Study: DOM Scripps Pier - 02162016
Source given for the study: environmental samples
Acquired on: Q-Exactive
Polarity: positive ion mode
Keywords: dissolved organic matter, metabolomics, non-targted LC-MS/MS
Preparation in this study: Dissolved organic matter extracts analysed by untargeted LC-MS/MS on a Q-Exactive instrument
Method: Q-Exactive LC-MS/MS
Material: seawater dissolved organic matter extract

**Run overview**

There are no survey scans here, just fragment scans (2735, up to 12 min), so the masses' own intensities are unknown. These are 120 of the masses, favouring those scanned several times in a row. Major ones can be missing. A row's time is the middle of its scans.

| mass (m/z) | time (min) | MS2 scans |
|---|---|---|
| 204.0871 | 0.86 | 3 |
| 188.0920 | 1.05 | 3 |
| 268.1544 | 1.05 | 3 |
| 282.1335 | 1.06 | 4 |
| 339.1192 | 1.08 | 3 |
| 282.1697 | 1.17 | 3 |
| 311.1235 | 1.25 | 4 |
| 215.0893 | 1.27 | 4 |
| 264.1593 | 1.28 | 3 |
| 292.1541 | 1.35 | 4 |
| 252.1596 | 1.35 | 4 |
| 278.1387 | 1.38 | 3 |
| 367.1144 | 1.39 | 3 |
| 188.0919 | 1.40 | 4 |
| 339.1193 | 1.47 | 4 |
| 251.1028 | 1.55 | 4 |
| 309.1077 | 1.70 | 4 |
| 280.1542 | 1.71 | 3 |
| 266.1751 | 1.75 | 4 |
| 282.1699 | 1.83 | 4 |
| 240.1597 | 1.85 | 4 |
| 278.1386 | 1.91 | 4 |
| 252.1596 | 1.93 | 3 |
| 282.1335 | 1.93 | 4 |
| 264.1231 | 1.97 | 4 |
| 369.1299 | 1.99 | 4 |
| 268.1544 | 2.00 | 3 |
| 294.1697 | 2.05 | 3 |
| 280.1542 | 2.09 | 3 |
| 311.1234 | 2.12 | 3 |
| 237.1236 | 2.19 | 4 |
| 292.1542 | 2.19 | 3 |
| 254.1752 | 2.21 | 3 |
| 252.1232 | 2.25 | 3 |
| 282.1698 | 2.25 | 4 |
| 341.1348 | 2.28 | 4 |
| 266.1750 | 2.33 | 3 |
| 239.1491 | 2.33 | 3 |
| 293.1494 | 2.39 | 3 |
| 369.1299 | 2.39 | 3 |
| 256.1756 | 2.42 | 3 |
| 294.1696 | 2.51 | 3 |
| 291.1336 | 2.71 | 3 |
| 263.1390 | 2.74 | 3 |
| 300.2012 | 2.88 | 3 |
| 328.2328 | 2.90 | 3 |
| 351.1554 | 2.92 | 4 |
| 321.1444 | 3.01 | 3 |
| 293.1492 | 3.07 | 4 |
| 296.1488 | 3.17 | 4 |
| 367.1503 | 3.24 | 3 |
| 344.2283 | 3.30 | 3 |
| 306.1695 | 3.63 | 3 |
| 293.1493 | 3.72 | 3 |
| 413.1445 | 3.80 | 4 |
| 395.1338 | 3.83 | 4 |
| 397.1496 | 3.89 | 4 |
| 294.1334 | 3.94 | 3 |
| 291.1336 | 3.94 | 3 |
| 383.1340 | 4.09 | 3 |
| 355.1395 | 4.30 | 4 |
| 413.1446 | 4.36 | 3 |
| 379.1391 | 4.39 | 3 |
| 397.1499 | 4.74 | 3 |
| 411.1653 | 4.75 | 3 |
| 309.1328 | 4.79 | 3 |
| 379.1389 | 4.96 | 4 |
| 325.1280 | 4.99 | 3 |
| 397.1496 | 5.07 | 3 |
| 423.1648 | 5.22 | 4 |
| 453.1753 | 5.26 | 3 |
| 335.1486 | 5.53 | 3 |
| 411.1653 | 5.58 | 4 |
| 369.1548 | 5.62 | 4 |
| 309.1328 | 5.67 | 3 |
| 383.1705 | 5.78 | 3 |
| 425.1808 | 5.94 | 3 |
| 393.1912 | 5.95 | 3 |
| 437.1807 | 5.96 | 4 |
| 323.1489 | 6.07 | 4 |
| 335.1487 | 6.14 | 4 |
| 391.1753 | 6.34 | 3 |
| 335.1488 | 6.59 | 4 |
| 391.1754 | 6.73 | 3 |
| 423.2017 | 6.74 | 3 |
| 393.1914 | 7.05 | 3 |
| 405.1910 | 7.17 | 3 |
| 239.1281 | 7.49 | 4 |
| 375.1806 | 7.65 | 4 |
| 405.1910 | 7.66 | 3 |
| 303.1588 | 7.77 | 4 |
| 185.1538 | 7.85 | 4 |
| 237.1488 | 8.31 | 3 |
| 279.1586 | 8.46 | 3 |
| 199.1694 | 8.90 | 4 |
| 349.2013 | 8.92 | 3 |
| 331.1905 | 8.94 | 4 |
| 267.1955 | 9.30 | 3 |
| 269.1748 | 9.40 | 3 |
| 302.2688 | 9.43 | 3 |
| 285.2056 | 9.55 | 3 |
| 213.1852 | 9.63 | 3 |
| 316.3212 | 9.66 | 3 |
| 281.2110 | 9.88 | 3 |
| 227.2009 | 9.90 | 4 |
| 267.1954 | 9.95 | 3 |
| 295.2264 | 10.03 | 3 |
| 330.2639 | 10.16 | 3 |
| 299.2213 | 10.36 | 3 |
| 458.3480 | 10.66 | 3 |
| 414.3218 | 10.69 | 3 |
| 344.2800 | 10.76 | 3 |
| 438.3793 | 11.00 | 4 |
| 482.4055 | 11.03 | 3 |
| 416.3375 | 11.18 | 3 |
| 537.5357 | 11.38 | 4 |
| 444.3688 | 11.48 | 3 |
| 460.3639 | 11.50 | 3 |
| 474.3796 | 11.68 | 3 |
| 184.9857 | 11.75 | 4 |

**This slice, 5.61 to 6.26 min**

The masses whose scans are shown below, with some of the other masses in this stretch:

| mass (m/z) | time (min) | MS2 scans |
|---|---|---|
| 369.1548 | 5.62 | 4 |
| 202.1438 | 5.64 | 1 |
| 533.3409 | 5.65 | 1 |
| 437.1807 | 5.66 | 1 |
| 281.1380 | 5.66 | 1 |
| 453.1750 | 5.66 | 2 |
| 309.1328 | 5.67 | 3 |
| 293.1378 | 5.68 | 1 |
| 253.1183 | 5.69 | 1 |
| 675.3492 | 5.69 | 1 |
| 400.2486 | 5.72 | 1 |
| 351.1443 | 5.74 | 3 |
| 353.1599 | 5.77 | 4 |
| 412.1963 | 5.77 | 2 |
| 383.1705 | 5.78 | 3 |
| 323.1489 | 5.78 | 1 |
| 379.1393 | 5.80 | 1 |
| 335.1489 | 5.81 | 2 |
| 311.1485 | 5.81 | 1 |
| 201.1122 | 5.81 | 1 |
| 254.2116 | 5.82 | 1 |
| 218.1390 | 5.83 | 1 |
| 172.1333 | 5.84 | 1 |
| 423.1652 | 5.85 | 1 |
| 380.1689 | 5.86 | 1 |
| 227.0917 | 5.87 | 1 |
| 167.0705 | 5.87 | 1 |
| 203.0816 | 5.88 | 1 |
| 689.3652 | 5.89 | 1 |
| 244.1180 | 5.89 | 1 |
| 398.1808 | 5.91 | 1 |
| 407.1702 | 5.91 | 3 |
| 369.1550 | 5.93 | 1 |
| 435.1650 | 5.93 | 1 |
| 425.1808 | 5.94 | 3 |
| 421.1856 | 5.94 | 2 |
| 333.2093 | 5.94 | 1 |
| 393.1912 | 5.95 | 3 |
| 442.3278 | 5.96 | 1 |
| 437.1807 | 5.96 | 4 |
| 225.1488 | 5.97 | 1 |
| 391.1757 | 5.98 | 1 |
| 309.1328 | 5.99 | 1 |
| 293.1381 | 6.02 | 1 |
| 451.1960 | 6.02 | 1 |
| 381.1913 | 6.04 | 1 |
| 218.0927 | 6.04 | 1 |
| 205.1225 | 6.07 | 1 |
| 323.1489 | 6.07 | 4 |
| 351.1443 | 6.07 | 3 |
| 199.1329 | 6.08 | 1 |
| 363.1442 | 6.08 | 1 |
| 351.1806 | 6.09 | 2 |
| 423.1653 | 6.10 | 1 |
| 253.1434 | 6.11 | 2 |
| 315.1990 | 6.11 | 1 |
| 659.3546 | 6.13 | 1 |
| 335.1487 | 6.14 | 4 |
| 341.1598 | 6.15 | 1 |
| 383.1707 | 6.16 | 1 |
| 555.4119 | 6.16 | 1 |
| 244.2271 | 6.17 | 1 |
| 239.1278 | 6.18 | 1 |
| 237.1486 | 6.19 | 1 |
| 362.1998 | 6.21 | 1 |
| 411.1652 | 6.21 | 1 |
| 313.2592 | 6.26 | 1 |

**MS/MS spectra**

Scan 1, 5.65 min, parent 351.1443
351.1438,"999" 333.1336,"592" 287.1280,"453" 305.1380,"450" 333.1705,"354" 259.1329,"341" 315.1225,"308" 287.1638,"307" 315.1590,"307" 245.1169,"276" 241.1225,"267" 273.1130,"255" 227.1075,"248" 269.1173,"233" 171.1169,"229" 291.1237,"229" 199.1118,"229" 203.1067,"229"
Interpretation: Composition C18H23O7+; not identified further. (p = 1.00)

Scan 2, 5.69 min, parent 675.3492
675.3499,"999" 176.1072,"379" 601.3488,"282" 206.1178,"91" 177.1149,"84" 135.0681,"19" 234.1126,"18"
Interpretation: Losses from the precursor: C2H2O3 to 601.3488. Ranked ion formulas (unconfirmed): C35H51N2O11+ 0.20. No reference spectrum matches.

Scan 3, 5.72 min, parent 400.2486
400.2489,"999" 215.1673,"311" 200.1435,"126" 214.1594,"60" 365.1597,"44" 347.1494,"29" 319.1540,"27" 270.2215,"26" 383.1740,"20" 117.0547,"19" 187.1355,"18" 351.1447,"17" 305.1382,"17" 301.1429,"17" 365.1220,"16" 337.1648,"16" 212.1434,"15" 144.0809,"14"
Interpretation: Tentative composition C24H34NO4+. (p = 0.90)

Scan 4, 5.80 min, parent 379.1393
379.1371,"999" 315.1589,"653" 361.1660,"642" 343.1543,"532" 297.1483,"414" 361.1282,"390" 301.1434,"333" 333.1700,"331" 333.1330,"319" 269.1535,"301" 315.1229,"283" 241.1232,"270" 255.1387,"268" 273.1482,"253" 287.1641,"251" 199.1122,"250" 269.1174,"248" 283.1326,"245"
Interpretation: Losses from the precursor: H2O to 361.1282, CH2O2 to 333.1330, CH2O2 + H2O to 315.1229. No confident formula. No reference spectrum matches.

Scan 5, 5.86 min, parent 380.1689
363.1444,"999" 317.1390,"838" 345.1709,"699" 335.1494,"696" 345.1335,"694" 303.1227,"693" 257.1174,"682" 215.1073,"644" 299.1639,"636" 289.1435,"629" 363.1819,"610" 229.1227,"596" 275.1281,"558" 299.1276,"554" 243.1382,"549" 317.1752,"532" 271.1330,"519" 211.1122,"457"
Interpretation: Tentative composition C19H26NO7+. This ion alone may not settle the call. (p = 0.67)

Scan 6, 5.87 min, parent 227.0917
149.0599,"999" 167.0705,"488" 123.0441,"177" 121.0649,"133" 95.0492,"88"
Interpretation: Ion C11H15O5+, likely [M+H]+ of C11H14O5; structure open. (p = 1.00)

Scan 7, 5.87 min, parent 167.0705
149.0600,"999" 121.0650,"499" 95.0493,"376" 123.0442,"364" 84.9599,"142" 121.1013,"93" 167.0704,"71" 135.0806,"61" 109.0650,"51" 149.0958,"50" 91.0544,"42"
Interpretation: Level 3: related to the [M+H-H2O]+ ion of 3,4-dihydroxyphenylglycol, OCC(O)c1ccc(O)c(O)c1, with +CH2 (+14.0157 Da). 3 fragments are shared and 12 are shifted. That gives C9H11O3+. The scaffold is a hypothesis.

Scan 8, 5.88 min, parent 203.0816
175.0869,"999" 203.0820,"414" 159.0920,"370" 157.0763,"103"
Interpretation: Ion C11H11N2O2+, likely [M+H]+ of C11H10N2O2; structure open. (p = 0.97).
Chance of each structure for C11H10N2O2 [M+H]+: 6,7-dimethylquinoxaline-2-carboxylic acid, Cc1cc2ncc(C(=O)O)nc2cc1C 0.29; other 0.71

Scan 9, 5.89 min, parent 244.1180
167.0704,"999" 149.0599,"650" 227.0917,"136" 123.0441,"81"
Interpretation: Appears at about the same time as scan 6, and together they fit one molecule, C11H14O5, as [M+H]+ there and [M+NH4]+ here. So this ion is probably C11H18NO5+.

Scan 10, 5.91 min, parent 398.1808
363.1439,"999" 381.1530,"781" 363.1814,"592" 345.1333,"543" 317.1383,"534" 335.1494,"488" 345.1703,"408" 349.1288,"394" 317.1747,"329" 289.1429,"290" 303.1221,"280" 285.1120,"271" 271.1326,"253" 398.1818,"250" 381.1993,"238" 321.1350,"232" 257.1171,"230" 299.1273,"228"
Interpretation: Ion C19H28NO8+, likely [M+NH4]+ of C19H24O8; structure open. (p = 0.94)

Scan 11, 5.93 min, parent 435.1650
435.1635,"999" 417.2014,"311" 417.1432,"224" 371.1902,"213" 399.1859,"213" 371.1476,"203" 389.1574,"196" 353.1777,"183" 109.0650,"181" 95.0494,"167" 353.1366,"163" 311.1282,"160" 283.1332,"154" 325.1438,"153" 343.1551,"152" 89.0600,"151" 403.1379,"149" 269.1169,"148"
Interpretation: Losses from the precursor: CH4O to 403.1379. Tentative composition C22H27O9+. (p = 0.79)

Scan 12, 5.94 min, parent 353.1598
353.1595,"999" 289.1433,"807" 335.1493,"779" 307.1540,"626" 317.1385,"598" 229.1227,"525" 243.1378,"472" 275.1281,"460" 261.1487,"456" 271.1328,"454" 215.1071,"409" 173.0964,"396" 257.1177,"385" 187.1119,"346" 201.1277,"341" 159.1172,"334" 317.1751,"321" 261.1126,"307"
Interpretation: Ion C18H25O7+, likely [M+H]+ of C18H24O7; structure open. (p = 0.87)

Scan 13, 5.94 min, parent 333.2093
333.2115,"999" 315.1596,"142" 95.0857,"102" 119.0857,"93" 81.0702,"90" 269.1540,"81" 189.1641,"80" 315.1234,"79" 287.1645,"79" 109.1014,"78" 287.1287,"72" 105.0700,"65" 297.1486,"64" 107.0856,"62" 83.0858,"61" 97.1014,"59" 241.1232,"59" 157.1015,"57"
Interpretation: Fragments with one fitting formula: 119.0857 C9H11+, 109.1014 C8H13+, 105.0700 C8H9+, 95.0857 C7H11+, 81.0702 C6H9+. No confident formula. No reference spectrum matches.

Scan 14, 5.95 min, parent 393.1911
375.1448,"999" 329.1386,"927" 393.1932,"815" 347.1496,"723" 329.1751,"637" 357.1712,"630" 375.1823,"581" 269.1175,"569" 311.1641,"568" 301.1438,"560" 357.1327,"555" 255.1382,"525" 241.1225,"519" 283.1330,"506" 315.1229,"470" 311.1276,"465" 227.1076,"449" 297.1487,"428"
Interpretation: Losses from the precursor: 2 H2O to 357.1712, C2H6O to 347.1496, CH2O2 + H2O to 329.1751. Ion C21H29O7+, likely [M+H]+ of C21H28O7; structure open. (p = 0.87)

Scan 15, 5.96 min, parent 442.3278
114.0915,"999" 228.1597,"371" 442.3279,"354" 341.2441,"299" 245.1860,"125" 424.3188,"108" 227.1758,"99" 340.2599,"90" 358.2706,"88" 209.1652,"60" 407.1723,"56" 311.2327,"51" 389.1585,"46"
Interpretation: Ion C23H44N3O5+, likely [M+H]+ of C23H43N3O5; structure open. (p = 0.97) Class: Fatty Acyls.

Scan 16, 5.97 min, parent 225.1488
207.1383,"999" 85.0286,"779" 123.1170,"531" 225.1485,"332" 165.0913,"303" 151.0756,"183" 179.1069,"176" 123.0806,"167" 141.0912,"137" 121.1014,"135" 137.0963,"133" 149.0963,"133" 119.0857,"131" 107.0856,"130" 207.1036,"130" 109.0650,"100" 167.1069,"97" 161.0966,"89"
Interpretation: Composition C13H21O3+; not identified further. (p = 1.00)

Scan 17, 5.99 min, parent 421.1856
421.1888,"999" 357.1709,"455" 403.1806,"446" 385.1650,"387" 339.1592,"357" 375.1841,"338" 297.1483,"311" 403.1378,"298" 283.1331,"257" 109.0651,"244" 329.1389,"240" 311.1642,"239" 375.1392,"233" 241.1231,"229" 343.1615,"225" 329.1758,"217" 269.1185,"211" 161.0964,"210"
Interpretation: Losses from the precursor: 2 H2O to 385.1650, CH2O2 + H2O to 357.1709, C6H12O6 to 241.1231. Ion C22H29O8+, likely [M+H]+ of C22H28O8; structure open. (p = 0.87)

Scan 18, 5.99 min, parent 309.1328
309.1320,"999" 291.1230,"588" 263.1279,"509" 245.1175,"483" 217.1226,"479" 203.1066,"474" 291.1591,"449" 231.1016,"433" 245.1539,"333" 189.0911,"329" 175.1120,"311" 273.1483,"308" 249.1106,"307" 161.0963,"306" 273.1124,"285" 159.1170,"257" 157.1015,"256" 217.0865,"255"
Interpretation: Ion C16H21O6+, likely [M+H]+ of C16H20O6; structure open. (p = 0.95)

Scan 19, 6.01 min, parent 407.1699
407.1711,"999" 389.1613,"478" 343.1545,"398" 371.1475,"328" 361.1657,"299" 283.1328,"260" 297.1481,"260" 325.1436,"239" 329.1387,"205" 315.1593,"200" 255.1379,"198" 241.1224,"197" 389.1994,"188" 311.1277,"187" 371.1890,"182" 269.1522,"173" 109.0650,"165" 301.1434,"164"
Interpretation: Losses from the precursor: CH2O2 to 361.1657, CH2O2 + H2O to 343.1545. Ion C21H27O8+, likely [M+H]+ of C21H26O8; structure open. (p = 0.82)

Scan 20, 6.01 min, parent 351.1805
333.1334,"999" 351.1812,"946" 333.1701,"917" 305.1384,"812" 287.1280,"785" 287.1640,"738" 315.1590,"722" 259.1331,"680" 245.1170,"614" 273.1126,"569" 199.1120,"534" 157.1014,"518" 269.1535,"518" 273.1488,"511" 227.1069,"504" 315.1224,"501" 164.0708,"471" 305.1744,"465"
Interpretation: Losses from the precursor: H2O to 333.1701, 2 H2O to 315.1590, C2H6O to 305.1384, CH2O2 + H2O to 287.1640. Ion C19H27O6+, likely [M+H]+ of C19H26O6; structure open. (p = 0.90)

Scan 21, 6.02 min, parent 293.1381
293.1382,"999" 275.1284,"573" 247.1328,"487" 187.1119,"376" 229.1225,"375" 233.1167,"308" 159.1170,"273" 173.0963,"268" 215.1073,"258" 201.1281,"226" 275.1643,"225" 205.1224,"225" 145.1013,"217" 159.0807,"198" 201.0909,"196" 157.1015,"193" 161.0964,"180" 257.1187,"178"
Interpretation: Composition C16H21O5+; not identified further. (p = 1.00)

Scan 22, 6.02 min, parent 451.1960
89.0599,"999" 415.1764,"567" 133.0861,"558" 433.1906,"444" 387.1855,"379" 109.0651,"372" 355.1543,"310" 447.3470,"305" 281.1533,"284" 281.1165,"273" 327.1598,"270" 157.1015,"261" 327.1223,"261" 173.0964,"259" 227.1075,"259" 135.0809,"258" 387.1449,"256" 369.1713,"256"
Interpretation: Losses from the precursor: 2 H2O to 415.1764. Tentative composition C23H31O9+. (p = 0.85)

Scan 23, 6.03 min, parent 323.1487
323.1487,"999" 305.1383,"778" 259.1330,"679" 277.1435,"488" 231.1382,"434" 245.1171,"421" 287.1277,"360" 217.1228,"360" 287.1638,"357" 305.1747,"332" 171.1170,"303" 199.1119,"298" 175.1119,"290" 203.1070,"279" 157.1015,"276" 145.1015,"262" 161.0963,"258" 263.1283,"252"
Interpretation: Ion C17H23O6+, likely [M+H]+ of C17H22O6; structure open. (p = 0.90)

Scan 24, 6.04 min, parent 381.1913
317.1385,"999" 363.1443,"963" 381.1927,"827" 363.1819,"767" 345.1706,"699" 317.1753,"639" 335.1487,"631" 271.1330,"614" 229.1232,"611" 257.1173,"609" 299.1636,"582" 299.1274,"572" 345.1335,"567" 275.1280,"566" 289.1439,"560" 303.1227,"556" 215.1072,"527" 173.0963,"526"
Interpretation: Losses from the precursor: H2O to 363.1819, 2 H2O to 345.1706, C2H6O to 335.1487, CH2O2 + H2O to 317.1753. Ion C20H29O7+, likely [M+H]+ of C20H28O7; structure open. (p = 0.90)

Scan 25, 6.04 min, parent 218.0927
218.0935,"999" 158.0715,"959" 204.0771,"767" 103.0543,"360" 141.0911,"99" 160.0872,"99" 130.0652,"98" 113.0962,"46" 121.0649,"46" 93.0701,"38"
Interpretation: Ion C11H12N3O2+, likely [M+H]+ of C11H11N3O2; structure open. (p = 0.96).
Chance of each structure for C11H11N3O2 [M+H]+: COC(=O)c1nnc2cc(C)c(C)cc2n1 (in silico) 0.14; other 0.86

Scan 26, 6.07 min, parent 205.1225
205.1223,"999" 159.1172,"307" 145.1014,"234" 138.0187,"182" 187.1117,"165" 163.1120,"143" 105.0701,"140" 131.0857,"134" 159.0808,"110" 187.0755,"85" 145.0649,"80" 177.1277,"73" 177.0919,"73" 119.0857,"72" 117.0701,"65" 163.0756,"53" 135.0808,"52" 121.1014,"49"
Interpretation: Composition C13H17O2+; not identified further. (p = 1.00)

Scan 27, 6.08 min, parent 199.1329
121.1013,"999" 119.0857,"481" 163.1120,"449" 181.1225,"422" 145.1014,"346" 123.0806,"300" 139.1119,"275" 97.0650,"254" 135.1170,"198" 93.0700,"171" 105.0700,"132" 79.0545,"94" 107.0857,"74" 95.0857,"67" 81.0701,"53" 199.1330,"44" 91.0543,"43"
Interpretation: Ion C11H19O3+, likely [M+H]+ of C11H18O3; structure open. (p = 0.89)

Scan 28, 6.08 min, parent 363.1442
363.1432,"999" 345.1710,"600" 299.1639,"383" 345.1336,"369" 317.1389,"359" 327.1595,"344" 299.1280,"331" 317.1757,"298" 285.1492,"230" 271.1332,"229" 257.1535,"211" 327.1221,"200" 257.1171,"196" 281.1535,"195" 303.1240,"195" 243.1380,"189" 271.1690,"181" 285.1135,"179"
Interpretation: Losses from the precursor: H2O to 345.1336, CH2O2 to 317.1389, C2H4O2 to 303.1240, CH2O2 + H2O to 299.1280. Ion C19H23O7+, likely [M+H]+ of C19H22O7; structure open. (p = 0.89)

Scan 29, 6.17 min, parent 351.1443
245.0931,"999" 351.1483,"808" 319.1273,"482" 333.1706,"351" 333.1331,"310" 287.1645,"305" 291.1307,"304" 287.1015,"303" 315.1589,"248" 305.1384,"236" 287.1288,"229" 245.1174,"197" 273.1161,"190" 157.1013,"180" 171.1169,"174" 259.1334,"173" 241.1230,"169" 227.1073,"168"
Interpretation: Losses from the precursor: H2O to 333.1331, CH2O2 to 305.1384, CH2O2 + H2O to 287.1288. Fragments with one fitting formula: 171.1169 C13H15+, 157.1013 C12H13+. No confident formula. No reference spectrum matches.

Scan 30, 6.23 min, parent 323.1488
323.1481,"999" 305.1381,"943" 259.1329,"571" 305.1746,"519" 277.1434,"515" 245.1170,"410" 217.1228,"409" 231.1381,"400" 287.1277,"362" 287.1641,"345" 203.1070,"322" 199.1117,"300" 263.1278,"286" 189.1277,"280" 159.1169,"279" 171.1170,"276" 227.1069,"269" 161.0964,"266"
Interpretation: Losses from the precursor: H2O to 305.1381, 2 H2O to 287.1277, CH2O2 to 277.1434, CH2O2 + H2O to 259.1329. Ion C17H23O6+, likely [M+H]+ of C17H22O6; structure open. (p = 0.89)

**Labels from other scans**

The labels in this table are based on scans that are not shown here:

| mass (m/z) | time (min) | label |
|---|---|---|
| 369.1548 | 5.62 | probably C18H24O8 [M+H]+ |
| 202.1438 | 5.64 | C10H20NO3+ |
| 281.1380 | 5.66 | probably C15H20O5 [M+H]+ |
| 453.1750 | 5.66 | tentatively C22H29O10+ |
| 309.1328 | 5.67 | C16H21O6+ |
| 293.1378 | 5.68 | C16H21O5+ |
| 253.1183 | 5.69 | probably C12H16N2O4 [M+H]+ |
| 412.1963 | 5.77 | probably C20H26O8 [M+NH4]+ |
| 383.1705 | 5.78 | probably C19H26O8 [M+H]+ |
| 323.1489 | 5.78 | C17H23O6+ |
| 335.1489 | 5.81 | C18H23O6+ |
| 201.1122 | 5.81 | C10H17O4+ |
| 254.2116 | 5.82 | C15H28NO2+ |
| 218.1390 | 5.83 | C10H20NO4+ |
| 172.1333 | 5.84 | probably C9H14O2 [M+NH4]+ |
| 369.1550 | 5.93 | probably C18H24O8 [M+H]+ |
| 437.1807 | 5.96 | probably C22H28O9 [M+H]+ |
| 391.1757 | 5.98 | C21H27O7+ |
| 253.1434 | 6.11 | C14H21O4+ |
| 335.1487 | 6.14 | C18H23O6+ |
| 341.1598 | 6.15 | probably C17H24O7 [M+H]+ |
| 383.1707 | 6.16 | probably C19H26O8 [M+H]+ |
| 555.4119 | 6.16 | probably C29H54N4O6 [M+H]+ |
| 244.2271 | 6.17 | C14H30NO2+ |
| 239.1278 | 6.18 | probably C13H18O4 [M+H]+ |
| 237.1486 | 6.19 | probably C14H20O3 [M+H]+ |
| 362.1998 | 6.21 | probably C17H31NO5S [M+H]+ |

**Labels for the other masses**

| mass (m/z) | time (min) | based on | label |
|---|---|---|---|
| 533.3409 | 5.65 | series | likely a PEG-type polymer or detergent, in a series 44.026 Da apart in neutral mass |
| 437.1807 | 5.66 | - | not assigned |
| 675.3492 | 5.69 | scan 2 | not assigned |
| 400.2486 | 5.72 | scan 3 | tentatively C24H34NO4+ |
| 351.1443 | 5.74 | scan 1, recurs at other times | C18H23O7+ (perhaps background, or a peak's tail) |
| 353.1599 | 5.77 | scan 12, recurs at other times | probably C18H24O7 [M+H]+ (perhaps background, or a peak's tail) |
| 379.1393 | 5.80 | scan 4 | not assigned |
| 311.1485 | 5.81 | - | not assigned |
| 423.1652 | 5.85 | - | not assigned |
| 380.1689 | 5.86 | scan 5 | tentatively C19H26NO7+ |
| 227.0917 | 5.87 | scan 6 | probably C11H14O5 [M+H]+ |
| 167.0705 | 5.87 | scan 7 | C9H11O3+ |
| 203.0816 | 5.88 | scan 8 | probably C11H10N2O2 [M+H]+ |
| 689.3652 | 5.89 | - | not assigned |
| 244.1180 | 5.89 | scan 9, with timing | probably [M+NH4]+ of the molecule that gives 227.0917 (C11H14O5) |
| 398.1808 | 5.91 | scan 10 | probably C19H24O8 [M+NH4]+ |
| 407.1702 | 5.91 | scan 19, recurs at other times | probably C21H26O8 [M+H]+ (perhaps background, or a peak's tail) |
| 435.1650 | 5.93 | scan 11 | tentatively C22H27O9+ |
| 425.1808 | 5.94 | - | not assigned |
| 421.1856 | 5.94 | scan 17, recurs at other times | probably C22H28O8 [M+H]+ (perhaps background, or a peak's tail) |
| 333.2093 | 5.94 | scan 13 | not assigned |
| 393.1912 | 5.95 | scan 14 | probably C21H28O7 [M+H]+ |
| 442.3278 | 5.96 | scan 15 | probably C23H43N3O5 [M+H]+ |
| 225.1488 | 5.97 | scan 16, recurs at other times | C13H21O3+ (perhaps background, or a peak's tail) |
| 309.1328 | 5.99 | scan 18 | probably C16H20O6 [M+H]+ |
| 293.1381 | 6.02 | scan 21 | C16H21O5+ |
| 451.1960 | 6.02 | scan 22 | tentatively C23H31O9+ |
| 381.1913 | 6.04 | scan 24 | probably C20H28O7 [M+H]+ |
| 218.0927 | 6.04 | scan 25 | probably C11H11N3O2 [M+H]+ |
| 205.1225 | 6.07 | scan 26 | C13H17O2+ |
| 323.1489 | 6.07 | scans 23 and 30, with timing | probably [M+H-H2O]+ of the molecule that gives 341.1598 (C17H24O7) |
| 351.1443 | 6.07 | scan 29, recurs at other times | not assigned (perhaps background, or a peak's tail) |
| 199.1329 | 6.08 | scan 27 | probably C11H18O3 [M+H]+ |
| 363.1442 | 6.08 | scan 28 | probably C19H22O7 [M+H]+ |
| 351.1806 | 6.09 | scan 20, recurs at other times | probably C19H26O6 [M+H]+ (perhaps background, or a peak's tail) |
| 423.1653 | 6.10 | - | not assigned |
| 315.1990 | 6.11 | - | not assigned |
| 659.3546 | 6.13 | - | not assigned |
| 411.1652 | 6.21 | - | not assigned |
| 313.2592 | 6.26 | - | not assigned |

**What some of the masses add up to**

- At 5.87 min, 2 masses probably come from one molecule, C11H14O5: 227.0917 [M+H]+ and 244.1180 [M+NH4]+.
- At 6.15 min, 2 masses probably come from one molecule, C17H24O7: 341.1598 [M+H]+ and 323.1489 [M+H-H2O]+.